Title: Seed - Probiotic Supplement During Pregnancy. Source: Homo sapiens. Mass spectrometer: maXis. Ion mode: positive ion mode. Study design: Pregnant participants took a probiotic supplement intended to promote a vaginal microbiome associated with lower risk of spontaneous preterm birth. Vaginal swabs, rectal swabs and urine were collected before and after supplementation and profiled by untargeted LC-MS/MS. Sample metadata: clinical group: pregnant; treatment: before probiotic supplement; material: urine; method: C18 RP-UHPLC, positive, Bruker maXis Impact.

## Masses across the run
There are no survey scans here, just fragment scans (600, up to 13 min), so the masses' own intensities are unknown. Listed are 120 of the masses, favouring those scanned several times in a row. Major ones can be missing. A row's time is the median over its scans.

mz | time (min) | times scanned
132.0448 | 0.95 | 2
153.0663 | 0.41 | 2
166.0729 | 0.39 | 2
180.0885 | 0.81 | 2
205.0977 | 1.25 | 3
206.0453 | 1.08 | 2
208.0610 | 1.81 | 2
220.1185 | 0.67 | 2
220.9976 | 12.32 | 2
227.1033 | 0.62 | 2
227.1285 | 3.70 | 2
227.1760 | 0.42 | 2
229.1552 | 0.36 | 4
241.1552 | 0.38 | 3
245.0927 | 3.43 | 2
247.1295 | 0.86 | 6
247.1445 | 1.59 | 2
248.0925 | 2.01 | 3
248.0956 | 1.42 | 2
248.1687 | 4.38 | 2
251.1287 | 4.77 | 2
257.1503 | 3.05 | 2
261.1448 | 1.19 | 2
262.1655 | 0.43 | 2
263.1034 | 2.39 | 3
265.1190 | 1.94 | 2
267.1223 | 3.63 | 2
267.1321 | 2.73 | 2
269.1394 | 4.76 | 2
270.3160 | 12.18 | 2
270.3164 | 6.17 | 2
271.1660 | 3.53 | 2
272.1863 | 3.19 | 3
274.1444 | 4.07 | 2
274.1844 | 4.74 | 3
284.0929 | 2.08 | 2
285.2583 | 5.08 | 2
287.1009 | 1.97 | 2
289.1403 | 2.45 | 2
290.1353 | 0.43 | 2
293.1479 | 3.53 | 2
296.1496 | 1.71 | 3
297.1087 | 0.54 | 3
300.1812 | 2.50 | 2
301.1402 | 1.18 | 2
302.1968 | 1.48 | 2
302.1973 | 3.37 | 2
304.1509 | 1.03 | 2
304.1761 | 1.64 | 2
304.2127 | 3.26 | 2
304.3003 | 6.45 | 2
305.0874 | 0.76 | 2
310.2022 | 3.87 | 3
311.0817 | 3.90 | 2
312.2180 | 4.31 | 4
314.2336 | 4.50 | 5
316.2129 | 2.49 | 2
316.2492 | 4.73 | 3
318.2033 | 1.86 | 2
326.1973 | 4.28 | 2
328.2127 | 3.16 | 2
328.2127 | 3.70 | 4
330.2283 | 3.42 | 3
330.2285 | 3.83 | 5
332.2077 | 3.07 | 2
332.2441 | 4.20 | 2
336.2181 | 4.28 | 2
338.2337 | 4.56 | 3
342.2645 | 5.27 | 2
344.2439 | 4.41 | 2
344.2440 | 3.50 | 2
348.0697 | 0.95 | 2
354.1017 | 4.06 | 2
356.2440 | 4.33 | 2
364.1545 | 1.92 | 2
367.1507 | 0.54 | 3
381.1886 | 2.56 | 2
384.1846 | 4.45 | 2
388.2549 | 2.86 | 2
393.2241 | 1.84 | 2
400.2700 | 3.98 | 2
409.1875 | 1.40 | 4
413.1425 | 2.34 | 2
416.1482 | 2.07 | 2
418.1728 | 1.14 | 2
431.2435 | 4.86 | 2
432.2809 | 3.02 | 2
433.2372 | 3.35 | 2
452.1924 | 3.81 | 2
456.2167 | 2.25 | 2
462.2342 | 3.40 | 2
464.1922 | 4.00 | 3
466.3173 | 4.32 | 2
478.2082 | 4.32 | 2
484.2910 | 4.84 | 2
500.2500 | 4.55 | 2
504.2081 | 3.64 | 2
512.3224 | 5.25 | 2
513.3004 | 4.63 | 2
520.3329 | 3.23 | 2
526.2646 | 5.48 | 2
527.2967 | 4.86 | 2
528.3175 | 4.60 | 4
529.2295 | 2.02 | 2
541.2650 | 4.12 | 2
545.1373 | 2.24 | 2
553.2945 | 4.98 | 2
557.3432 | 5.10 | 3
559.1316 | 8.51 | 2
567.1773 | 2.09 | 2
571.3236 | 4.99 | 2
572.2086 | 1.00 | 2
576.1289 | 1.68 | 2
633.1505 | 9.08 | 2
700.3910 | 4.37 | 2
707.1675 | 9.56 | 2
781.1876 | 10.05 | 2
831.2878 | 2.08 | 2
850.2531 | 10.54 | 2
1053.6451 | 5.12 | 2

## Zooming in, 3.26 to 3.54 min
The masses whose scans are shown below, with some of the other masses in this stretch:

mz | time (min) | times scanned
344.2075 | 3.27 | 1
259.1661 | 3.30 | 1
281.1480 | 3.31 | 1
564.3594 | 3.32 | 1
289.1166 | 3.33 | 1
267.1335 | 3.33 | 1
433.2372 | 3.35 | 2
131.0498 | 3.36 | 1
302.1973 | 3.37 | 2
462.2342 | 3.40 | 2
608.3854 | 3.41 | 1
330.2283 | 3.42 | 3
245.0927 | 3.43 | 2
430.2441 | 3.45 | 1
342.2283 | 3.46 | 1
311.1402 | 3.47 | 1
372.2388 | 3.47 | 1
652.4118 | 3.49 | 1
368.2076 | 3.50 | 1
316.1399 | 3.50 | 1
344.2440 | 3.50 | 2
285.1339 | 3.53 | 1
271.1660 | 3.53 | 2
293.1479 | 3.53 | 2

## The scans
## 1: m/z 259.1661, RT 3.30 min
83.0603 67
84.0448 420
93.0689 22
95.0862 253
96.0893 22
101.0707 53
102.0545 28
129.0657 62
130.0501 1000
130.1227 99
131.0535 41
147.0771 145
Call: [M+H]+ of C12H22N2O4; a weak lead is 4-methylhexanoylglutamine, CCC(C)CCC(=O)NC(CCC(N)=O)C(=O)O or something close to it. Likely class: Carboxylic acids and derivatives.
Peak assignments:
m/z 83.0603 C4H7N2+ (loss of C8H16O4)
m/z 84.0448 C4H6NO+ (loss of C8H17NO3)
m/z 95.0862 C7H11+ (loss of C5H12N2O4)
m/z 101.0707 C4H9N2O+ (loss of C8H14O3)
m/z 129.0657 C5H9N2O2+ (loss of C7H14O2)
m/z 130.0501 C5H8NO3+ (loss of C7H15NO)
m/z 130.1227 C7H16NO+ (loss of C5H7NO3)
m/z 147.0771 C5H11N2O3+ (loss of C7H12O)

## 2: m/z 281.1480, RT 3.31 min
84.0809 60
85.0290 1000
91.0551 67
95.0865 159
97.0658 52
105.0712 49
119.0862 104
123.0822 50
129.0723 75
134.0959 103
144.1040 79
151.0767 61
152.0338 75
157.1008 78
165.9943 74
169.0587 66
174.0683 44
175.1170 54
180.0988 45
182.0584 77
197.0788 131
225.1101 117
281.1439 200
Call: Comes out with scan 1, and the two masses fit one molecule, C12H22N2O4, as [M+H]+ there and [M+Na]+ here. [M+Na]+ of C12H22N2O4; a weak lead is 4-methylhexanoylglutamine, CCC(C)CCC(=O)NC(CCC(N)=O)C(=O)O or something close to it. This ion alone may not settle the call.
Peak assignments:
m/z 84.0809 C5H10N+ (loss of C7H12NNaO4)
m/z 85.0290 C4H5O2+ (loss of C8H17N2NaO2)
m/z 91.0551 C7H7+
m/z 95.0865 C7H11+ (loss of C5H11N2NaO4)
m/z 97.0658 C6H9O+ (loss of C6H13N2NaO3)
m/z 105.0712 C8H9+
m/z 119.0862 C9H11+
m/z 134.0959 C9H12N+
m/z 151.0767 C9H11O2+
m/z 152.0338 C7H6NO3+
m/z 169.0587 C5H10N2NaO3+ (loss of C7H12O)
m/z 197.0788 C8H14NaO4+ (loss of C4H8N2)
m/z 225.1101 C10H18NaO4+ (loss of C2H4N2)

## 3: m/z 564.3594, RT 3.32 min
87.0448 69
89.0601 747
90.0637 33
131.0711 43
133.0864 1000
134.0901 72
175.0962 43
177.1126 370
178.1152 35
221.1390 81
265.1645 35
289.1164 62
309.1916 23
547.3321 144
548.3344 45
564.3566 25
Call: Level 2: dodecaethylene glycol | C24H50O13 | [M+NH4]+ | C(COCCOCCOCCOCCO)OCCOCCOCCOCCOCCOCCOCCO.
Peak assignments:
m/z 87.0448 C4H7O2+
m/z 89.0601 C4H9O2+ (piece *CCOCCO)
m/z 131.0711 C6H11O3+
m/z 133.0864 C6H13O3+ (piece *CCOCCOCCO)
m/z 175.0962 C8H15O4+
m/z 177.1126 C8H17O4+ (piece *CCOCCOCCOCCO)
m/z 221.1390 C10H21O5+ (piece *CCOCCOCCOCCOCCO)
m/z 265.1645 C12H25O6+ (piece *CCOCCOCCOCCOCCOCCO)
m/z 309.1916 C14H29O7+ (piece *CCOCCOCCOCCOCCOCCOCCO)
m/z 547.3321 C24H51O13+ (loss of NH3)
m/z 564.3566 C24H54NO13+ (precursor)

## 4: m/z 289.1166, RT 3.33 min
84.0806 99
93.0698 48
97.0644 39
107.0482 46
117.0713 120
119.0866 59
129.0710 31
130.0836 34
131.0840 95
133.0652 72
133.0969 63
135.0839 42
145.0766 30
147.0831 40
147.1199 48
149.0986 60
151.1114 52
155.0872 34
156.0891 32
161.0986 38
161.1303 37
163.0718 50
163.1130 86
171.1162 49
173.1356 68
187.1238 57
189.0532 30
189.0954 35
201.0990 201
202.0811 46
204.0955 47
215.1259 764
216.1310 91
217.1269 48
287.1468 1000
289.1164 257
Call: The ion is C13H18N2NaO4+. This scan alone may not settle the call.

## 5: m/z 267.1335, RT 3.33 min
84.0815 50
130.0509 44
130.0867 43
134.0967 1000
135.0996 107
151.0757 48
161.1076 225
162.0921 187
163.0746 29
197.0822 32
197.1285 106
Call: C13H19N2O4+; most likely C13H18N2O4 as [M+H]+. No structure assigned. This scan alone may not settle the call.
Peak assignments:
m/z 84.0815 C5H10N+ (loss of C8H9NO4)
m/z 130.0509 C5H8NO3+ (loss of C8H11NO)
m/z 130.0867 C6H12NO2+ (loss of C7H7NO2)
m/z 134.0967 C9H12N+ (loss of C4H7NO4)
m/z 151.0757 C9H11O2+ (loss of C4H8N2O2)
m/z 161.1076 C10H13N2+ (loss of C3H6O4)
m/z 162.0921 C10H12NO+ (loss of C3H7NO3)
m/z 197.1285 C10H17N2O2+ (loss of C3H2O2)
Structure candidates for C13H18N2O4 [M+H]+, most likely first:
14% CC(=O)NC(CCCCn1cccc1C=O)C(=O)O (in silico)
86% not listed

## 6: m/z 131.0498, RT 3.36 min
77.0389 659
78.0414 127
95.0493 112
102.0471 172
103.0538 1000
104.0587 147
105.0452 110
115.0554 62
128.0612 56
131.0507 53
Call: The ion is C9H7O+.
Peak assignments:
m/z 77.0389 C6H5+ (loss of C3H2O)
m/z 102.0471 C8H6+•
m/z 103.0538 C8H7+ (loss of CO)
m/z 131.0507 C9H7O+ (precursor)

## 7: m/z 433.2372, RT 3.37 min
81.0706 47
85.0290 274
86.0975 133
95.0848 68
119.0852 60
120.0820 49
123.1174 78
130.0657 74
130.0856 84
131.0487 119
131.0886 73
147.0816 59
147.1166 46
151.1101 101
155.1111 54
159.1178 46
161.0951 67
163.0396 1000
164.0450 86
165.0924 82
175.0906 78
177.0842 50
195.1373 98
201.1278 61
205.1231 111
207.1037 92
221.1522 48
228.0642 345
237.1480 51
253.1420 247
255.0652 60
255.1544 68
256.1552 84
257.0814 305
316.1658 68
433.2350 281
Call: Ion formula probably C20H37N2O6S+. This scan alone may not settle the call.
Peak assignments:
m/z 81.0706 C6H9+
m/z 85.0290 C4H5O2+
m/z 86.0975 C5H12N+
m/z 119.0852 C9H11+
m/z 120.0820 C8H10N+
m/z 123.1174 C9H15+
m/z 130.0657 C9H8N+
m/z 131.0487 C9H7O+
m/z 131.0886 C7H15S+
m/z 147.0816 C10H11O+
m/z 147.1166 C11H15+
m/z 159.1178 C12H15+
m/z 163.0396 C9H7O3+
m/z 165.0924 C10H13O2+
m/z 175.0906 C7H15N2OS+
m/z 201.1278 C14H17O+
m/z 205.1231 C13H17O2+
m/z 228.0642 C10H12O6+•
m/z 255.0652 C7H15N2O6S+ (loss of C13H22)
m/z 255.1544 C13H23N2OS+ (loss of C7H14O5)
m/z 256.1552 C13H22NO4+ (loss of C7H15NO2S)
m/z 257.0814 C7H17N2O6S+ (loss of C13H20)
m/z 433.2350 C20H37N2O6S+ (precursor)

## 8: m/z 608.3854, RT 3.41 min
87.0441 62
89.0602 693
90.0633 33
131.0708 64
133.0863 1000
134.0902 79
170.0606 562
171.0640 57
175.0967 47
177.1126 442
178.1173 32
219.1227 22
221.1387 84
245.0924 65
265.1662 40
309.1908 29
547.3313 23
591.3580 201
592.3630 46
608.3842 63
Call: The ion is C26H58NO14+. Likely class: Organooxygen compounds.
Peak assignments:
m/z 87.0441 C4H7O2+
m/z 89.0602 C4H9O2+
m/z 131.0708 C6H11O3+
m/z 133.0863 C6H13O3+
m/z 170.0606 C11H8NO+
m/z 175.0967 C8H15O4+
m/z 177.1126 C8H17O4+
m/z 221.1387 C10H21O5+
m/z 608.3842 C26H58NO14+ (precursor)

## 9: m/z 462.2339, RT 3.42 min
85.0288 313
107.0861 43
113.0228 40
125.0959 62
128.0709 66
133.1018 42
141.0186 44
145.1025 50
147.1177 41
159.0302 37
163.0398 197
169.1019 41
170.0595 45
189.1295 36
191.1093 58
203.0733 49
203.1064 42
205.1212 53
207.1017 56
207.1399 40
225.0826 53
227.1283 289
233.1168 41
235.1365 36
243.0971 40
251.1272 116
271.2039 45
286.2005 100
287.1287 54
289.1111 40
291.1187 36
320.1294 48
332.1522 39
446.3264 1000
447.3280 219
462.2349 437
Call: The ion is C21H36NO10+. This scan alone may not settle the call.

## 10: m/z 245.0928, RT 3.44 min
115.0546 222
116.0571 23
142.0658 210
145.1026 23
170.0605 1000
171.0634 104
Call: C13H13N2O3+; most likely C13H12N2O3 as [M+H]+. No structure assigned.
Peak assignments:
m/z 115.0546 C9H7+ (loss of C4H6N2O3)
m/z 142.0658 C10H8N+ (loss of C3H5NO3)
m/z 170.0605 C11H8NO+ (loss of C2H5NO2)

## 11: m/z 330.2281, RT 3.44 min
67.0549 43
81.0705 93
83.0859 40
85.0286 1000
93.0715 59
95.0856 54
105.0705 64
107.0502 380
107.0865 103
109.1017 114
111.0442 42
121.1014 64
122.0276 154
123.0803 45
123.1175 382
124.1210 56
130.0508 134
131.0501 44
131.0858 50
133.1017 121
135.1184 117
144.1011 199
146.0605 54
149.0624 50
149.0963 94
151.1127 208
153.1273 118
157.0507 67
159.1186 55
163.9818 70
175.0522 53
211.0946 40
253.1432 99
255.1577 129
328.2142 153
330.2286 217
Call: acylcarnitine; CAR 10:1;O; C17H31NO5; [M+H]+. The places of the oxygens and of any double bond are not determined.
Peak assignments:
m/z 67.0549 C5H7+
m/z 81.0705 C6H9+
m/z 83.0859 C6H11+
m/z 85.0286 C4H5O2+
m/z 95.0856 C7H11+
m/z 105.0705 C8H9+
m/z 107.0502 C7H7O+
m/z 107.0865 C8H11+
m/z 109.1017 C8H13+
m/z 111.0442 C6H7O2+
m/z 121.1014 C9H13+
m/z 123.0803 C8H11O+
m/z 123.1175 C9H15+
m/z 130.0508 C5H8NO3+
m/z 131.0501 C9H7O+
m/z 131.0858 C10H11+
m/z 133.1017 C10H13+
m/z 146.0605 C9H8NO+
m/z 149.0963 C10H13O+
m/z 151.1127 C10H15O+ (loss of C7H17NO4)
m/z 153.1273 C10H17O+ (loss of C7H15NO4)
m/z 157.0507 C7H9O4+ (loss of C10H23NO)
m/z 330.2286 C17H32NO5+ (precursor)

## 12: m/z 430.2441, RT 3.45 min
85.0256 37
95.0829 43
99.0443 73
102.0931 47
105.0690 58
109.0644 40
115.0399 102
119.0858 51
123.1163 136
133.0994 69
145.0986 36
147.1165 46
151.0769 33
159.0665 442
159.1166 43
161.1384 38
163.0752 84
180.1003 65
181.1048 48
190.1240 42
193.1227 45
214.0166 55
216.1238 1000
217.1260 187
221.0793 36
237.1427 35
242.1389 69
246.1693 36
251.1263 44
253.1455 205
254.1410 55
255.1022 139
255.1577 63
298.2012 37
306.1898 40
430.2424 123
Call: Ion formula probably C21H36NO8+.
Peak assignments:
m/z 99.0443 C5H7O2+
m/z 109.0644 C7H9O+
m/z 115.0399 C5H7O3+
m/z 119.0858 C9H11+
m/z 147.1165 C11H15+
m/z 159.0665 C7H11O4+
m/z 159.1166 C12H15+
m/z 163.0752 C10H11O2+
m/z 190.1240 C12H16NO+
m/z 193.1227 C12H17O2+
m/z 216.1238 C10H18NO4+
m/z 242.1389 C12H20NO4+ (loss of C9H16O4)
m/z 430.2424 C21H36NO8+ (precursor)

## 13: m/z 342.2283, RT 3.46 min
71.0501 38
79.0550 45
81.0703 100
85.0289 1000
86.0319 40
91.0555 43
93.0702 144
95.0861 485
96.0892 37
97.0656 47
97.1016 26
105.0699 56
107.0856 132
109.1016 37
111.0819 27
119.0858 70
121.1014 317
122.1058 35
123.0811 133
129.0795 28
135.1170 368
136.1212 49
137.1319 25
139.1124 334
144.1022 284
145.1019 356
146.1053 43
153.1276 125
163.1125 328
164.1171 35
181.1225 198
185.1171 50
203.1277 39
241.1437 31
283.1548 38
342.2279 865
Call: Lipid: CAR 11:2;O (C18H31NO5, [M+H]+).
Peak assignments:
m/z 79.0550 C6H7+
m/z 81.0703 C6H9+
m/z 85.0289 C4H5O2+
m/z 91.0555 C7H7+
m/z 93.0702 C7H9+
m/z 95.0861 C7H11+
m/z 97.0656 C6H9O+
m/z 105.0699 C8H9+
m/z 107.0856 C8H11+
m/z 119.0858 C9H11+
m/z 121.1014 C9H13+
m/z 123.0811 C8H11O+
m/z 135.1170 C10H15+
m/z 139.1124 C9H15O+
m/z 144.1022 C7H14NO2+ (loss of C11H18O3)
m/z 145.1019 C11H13+
m/z 153.1276 C10H17O+ (loss of C8H15NO4)
m/z 163.1125 C11H15O+ (loss of C7H17NO4)
m/z 181.1225 C11H17O2+ (loss of C7H15NO3)
m/z 185.1171 C10H17O3+ (loss of C8H15NO2)
m/z 342.2279 C18H32NO5+ (precursor)

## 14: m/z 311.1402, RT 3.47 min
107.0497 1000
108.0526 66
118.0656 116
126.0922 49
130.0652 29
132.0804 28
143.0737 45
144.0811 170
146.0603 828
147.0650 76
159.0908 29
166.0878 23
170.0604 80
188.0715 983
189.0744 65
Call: C18H18N2O3, [M+H]+: O=C(O)C(Cc1c[nH]c2ccccc12)NCc1ccccc1O or an isomer (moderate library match).
Peak assignments:
m/z 107.0497 C7H7O+
m/z 118.0656 C8H8N+ (loss of C10H11NO3)
m/z 130.0652 C9H8N+ (loss of C9H11NO3)
m/z 132.0804 C9H10N+ (loss of C9H9NO3)
m/z 144.0811 C10H10N+ (loss of C8H9NO3)
m/z 146.0603 C9H8NO+ (loss of C9H11NO2)
m/z 170.0604 C11H8NO+ (loss of C7H11NO2)
m/z 188.0715 C11H10NO2+ (loss of C7H9NO)

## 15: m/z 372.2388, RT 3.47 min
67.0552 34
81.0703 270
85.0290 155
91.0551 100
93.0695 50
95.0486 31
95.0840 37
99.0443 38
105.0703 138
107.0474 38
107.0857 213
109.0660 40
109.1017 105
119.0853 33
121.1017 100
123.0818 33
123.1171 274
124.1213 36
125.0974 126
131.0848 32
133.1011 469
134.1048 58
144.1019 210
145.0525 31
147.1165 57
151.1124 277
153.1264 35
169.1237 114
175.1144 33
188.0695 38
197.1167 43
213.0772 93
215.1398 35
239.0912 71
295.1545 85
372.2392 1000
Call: C19H34NO6+; most likely C19H33NO6 as [M+H]+. No structure assigned.
Peak assignments:
m/z 67.0552 C5H7+
m/z 81.0703 C6H9+
m/z 85.0290 C4H5O2+
m/z 91.0551 C7H7+
m/z 93.0695 C7H9+
m/z 95.0486 C6H7O+
m/z 99.0443 C5H7O2+
m/z 105.0703 C8H9+
m/z 107.0857 C8H11+
m/z 109.0660 C7H9O+
m/z 109.1017 C8H13+
m/z 119.0853 C9H11+
m/z 121.1017 C9H13+
m/z 123.0818 C8H11O+
m/z 123.1171 C9H15+
m/z 125.0974 C8H13O+
m/z 133.1011 C10H13+
m/z 144.1019 C7H14NO2+
m/z 147.1165 C11H15+
m/z 151.1124 C10H15O+
m/z 169.1237 C10H17O2+
m/z 213.0772 C10H13O5+ (loss of C9H21NO)
m/z 295.1545 C16H23O5+
m/z 372.2392 C19H34NO6+ (precursor)

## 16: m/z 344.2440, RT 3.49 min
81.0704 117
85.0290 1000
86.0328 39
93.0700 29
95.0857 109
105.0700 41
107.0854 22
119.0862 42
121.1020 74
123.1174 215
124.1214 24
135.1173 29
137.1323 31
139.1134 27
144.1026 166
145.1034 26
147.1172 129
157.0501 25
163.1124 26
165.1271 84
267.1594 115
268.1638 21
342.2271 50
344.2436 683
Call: Fragments are those of a acylcarnitine. Mass fits CAR 11:1;O, C18H33NO5, as [M+H]+.
Peak assignments:
m/z 81.0704 C6H9+
m/z 85.0290 C4H5O2+
m/z 95.0857 C7H11+
m/z 105.0700 C8H9+
m/z 119.0862 C9H11+
m/z 121.1020 C9H13+
m/z 123.1174 C9H15+
m/z 144.1026 C7H14NO2+
m/z 147.1172 C11H15+
m/z 165.1271 C11H17O+ (loss of C7H17NO4)
m/z 267.1594 C15H23O4+
m/z 344.2436 C18H34NO5+ (precursor)

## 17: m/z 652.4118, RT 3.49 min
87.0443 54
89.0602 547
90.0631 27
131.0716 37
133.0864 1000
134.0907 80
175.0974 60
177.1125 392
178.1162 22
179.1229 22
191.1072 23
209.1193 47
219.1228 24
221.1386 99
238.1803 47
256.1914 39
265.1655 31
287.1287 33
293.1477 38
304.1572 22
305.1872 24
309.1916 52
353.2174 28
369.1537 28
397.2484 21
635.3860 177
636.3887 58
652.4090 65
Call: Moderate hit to HO-PEG14-OH, OCCOCCOCCOCCOCCOCCOCCOCCOCCOCCOCCOCCOCCOCCO; C28H58O15 as [M+NH4]+. The formula is firmer than the structure.
Peak assignments:
m/z 87.0443 C4H7O2+
m/z 89.0602 C4H9O2+
m/z 131.0716 C6H11O3+
m/z 133.0864 C6H13O3+
m/z 175.0974 C8H15O4+
m/z 177.1125 C8H17O4+
m/z 221.1386 C10H21O5+
m/z 309.1916 C14H29O7+
m/z 353.2174 C16H33O8+
m/z 635.3860 C28H59O15+ (loss of NH3)
m/z 652.4090 C28H62NO15+ (precursor)

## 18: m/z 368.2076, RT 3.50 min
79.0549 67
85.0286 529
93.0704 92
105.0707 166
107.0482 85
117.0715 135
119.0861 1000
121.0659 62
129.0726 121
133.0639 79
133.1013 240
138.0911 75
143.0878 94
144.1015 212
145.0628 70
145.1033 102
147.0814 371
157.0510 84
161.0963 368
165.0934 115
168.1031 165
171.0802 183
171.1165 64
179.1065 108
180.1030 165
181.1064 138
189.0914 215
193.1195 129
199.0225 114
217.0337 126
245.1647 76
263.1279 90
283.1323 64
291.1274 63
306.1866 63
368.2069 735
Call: C19H30NO6+; most likely C19H29NO6 as [M+H]+. No structure assigned.
Peak assignments:
m/z 79.0549 C6H7+
m/z 85.0286 C4H5O2+
m/z 93.0704 C7H9+
m/z 105.0707 C8H9+
m/z 119.0861 C9H11+
m/z 121.0659 C8H9O+
m/z 133.1013 C10H13+
m/z 138.0911 C8H12NO+
m/z 144.1015 C7H14NO2+
m/z 147.0814 C10H11O+
m/z 157.0510 C7H9O4+
m/z 161.0963 C11H13O+
m/z 168.1031 C9H14NO2+
m/z 171.0802 C12H11O+
m/z 171.1165 C13H15+ (loss of C6H15NO6)
m/z 179.1065 C11H15O2+ (loss of C8H15NO4)
m/z 180.1030 C10H14NO2+ (loss of C9H16O4)
m/z 189.0914 C12H13O2+ (loss of C7H17NO4)
m/z 263.1279 C15H19O4+ (loss of C4H11NO2)
m/z 368.2069 C19H30NO6+ (precursor)

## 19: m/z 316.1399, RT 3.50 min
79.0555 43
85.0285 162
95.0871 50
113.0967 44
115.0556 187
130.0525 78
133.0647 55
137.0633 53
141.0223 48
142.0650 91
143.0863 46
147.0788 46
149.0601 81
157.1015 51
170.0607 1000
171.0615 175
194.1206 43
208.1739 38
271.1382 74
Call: Low-mass fragments fit 85.0285 C4H5O2+.

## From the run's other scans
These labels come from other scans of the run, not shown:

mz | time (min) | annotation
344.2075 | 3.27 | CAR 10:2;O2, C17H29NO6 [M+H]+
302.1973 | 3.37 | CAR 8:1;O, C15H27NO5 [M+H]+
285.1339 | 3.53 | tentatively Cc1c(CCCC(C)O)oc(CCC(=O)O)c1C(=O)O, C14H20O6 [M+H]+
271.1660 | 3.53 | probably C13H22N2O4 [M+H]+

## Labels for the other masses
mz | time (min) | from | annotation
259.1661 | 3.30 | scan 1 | tentatively 4-methylhexanoylglutamine or an isomer, C12H22N2O4 [M+H]+
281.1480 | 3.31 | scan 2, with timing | probably [M+Na]+ of the molecule that gives 259.1661 (tentatively 4-methylhexanoylglutamine or an isomer)
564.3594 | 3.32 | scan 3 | putatively dodecaethylene glycol, C24H50O13 [M+NH4]+, usually a lab contaminant
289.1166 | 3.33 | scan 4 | probably C13H18N2NaO4+
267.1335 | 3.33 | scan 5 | probably C13H18N2O4 [M+H]+
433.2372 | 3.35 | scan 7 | tentatively C20H37N2O6S+
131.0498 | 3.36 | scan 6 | C9H7O+
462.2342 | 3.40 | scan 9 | probably C21H36NO10+
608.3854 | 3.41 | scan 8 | C26H58NO14+
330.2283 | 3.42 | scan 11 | CAR 10:1;O, C17H31NO5 [M+H]+
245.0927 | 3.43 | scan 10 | probably C13H12N2O3 [M+H]+
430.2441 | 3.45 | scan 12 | tentatively C21H36NO8+
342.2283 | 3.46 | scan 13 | CAR 11:2;O, C18H31NO5 [M+H]+
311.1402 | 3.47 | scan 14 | tentatively O=C(O)C(Cc1c[nH]c2ccccc12)NCc1ccccc1O or an isomer, C18H18N2O3 [M+H]+
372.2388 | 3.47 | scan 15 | probably C19H33NO6 [M+H]+
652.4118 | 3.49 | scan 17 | tentatively HO-PEG14-OH or an isomer, C28H58O15 [M+NH4]+, usually a lab contaminant
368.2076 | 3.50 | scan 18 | probably C19H29NO6 [M+H]+
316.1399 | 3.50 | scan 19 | unassigned
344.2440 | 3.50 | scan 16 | CAR 11:1;O, C18H33NO5 [M+H]+
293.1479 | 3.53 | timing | probably [M+Na]+ of the molecule that gives 271.1660 (C13H22N2O4)

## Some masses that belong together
- At 3.30 min, 2 masses probably come from one molecule, tentatively 4-methylhexanoylglutamine or an isomer (C12H22N2O4): 259.1661 [M+H]+ and 281.1480 [M+Na]+.
- At 3.53 min, 2 masses probably come from one molecule, C13H22N2O4: 271.1660 [M+H]+ and 293.1479 [M+Na]+.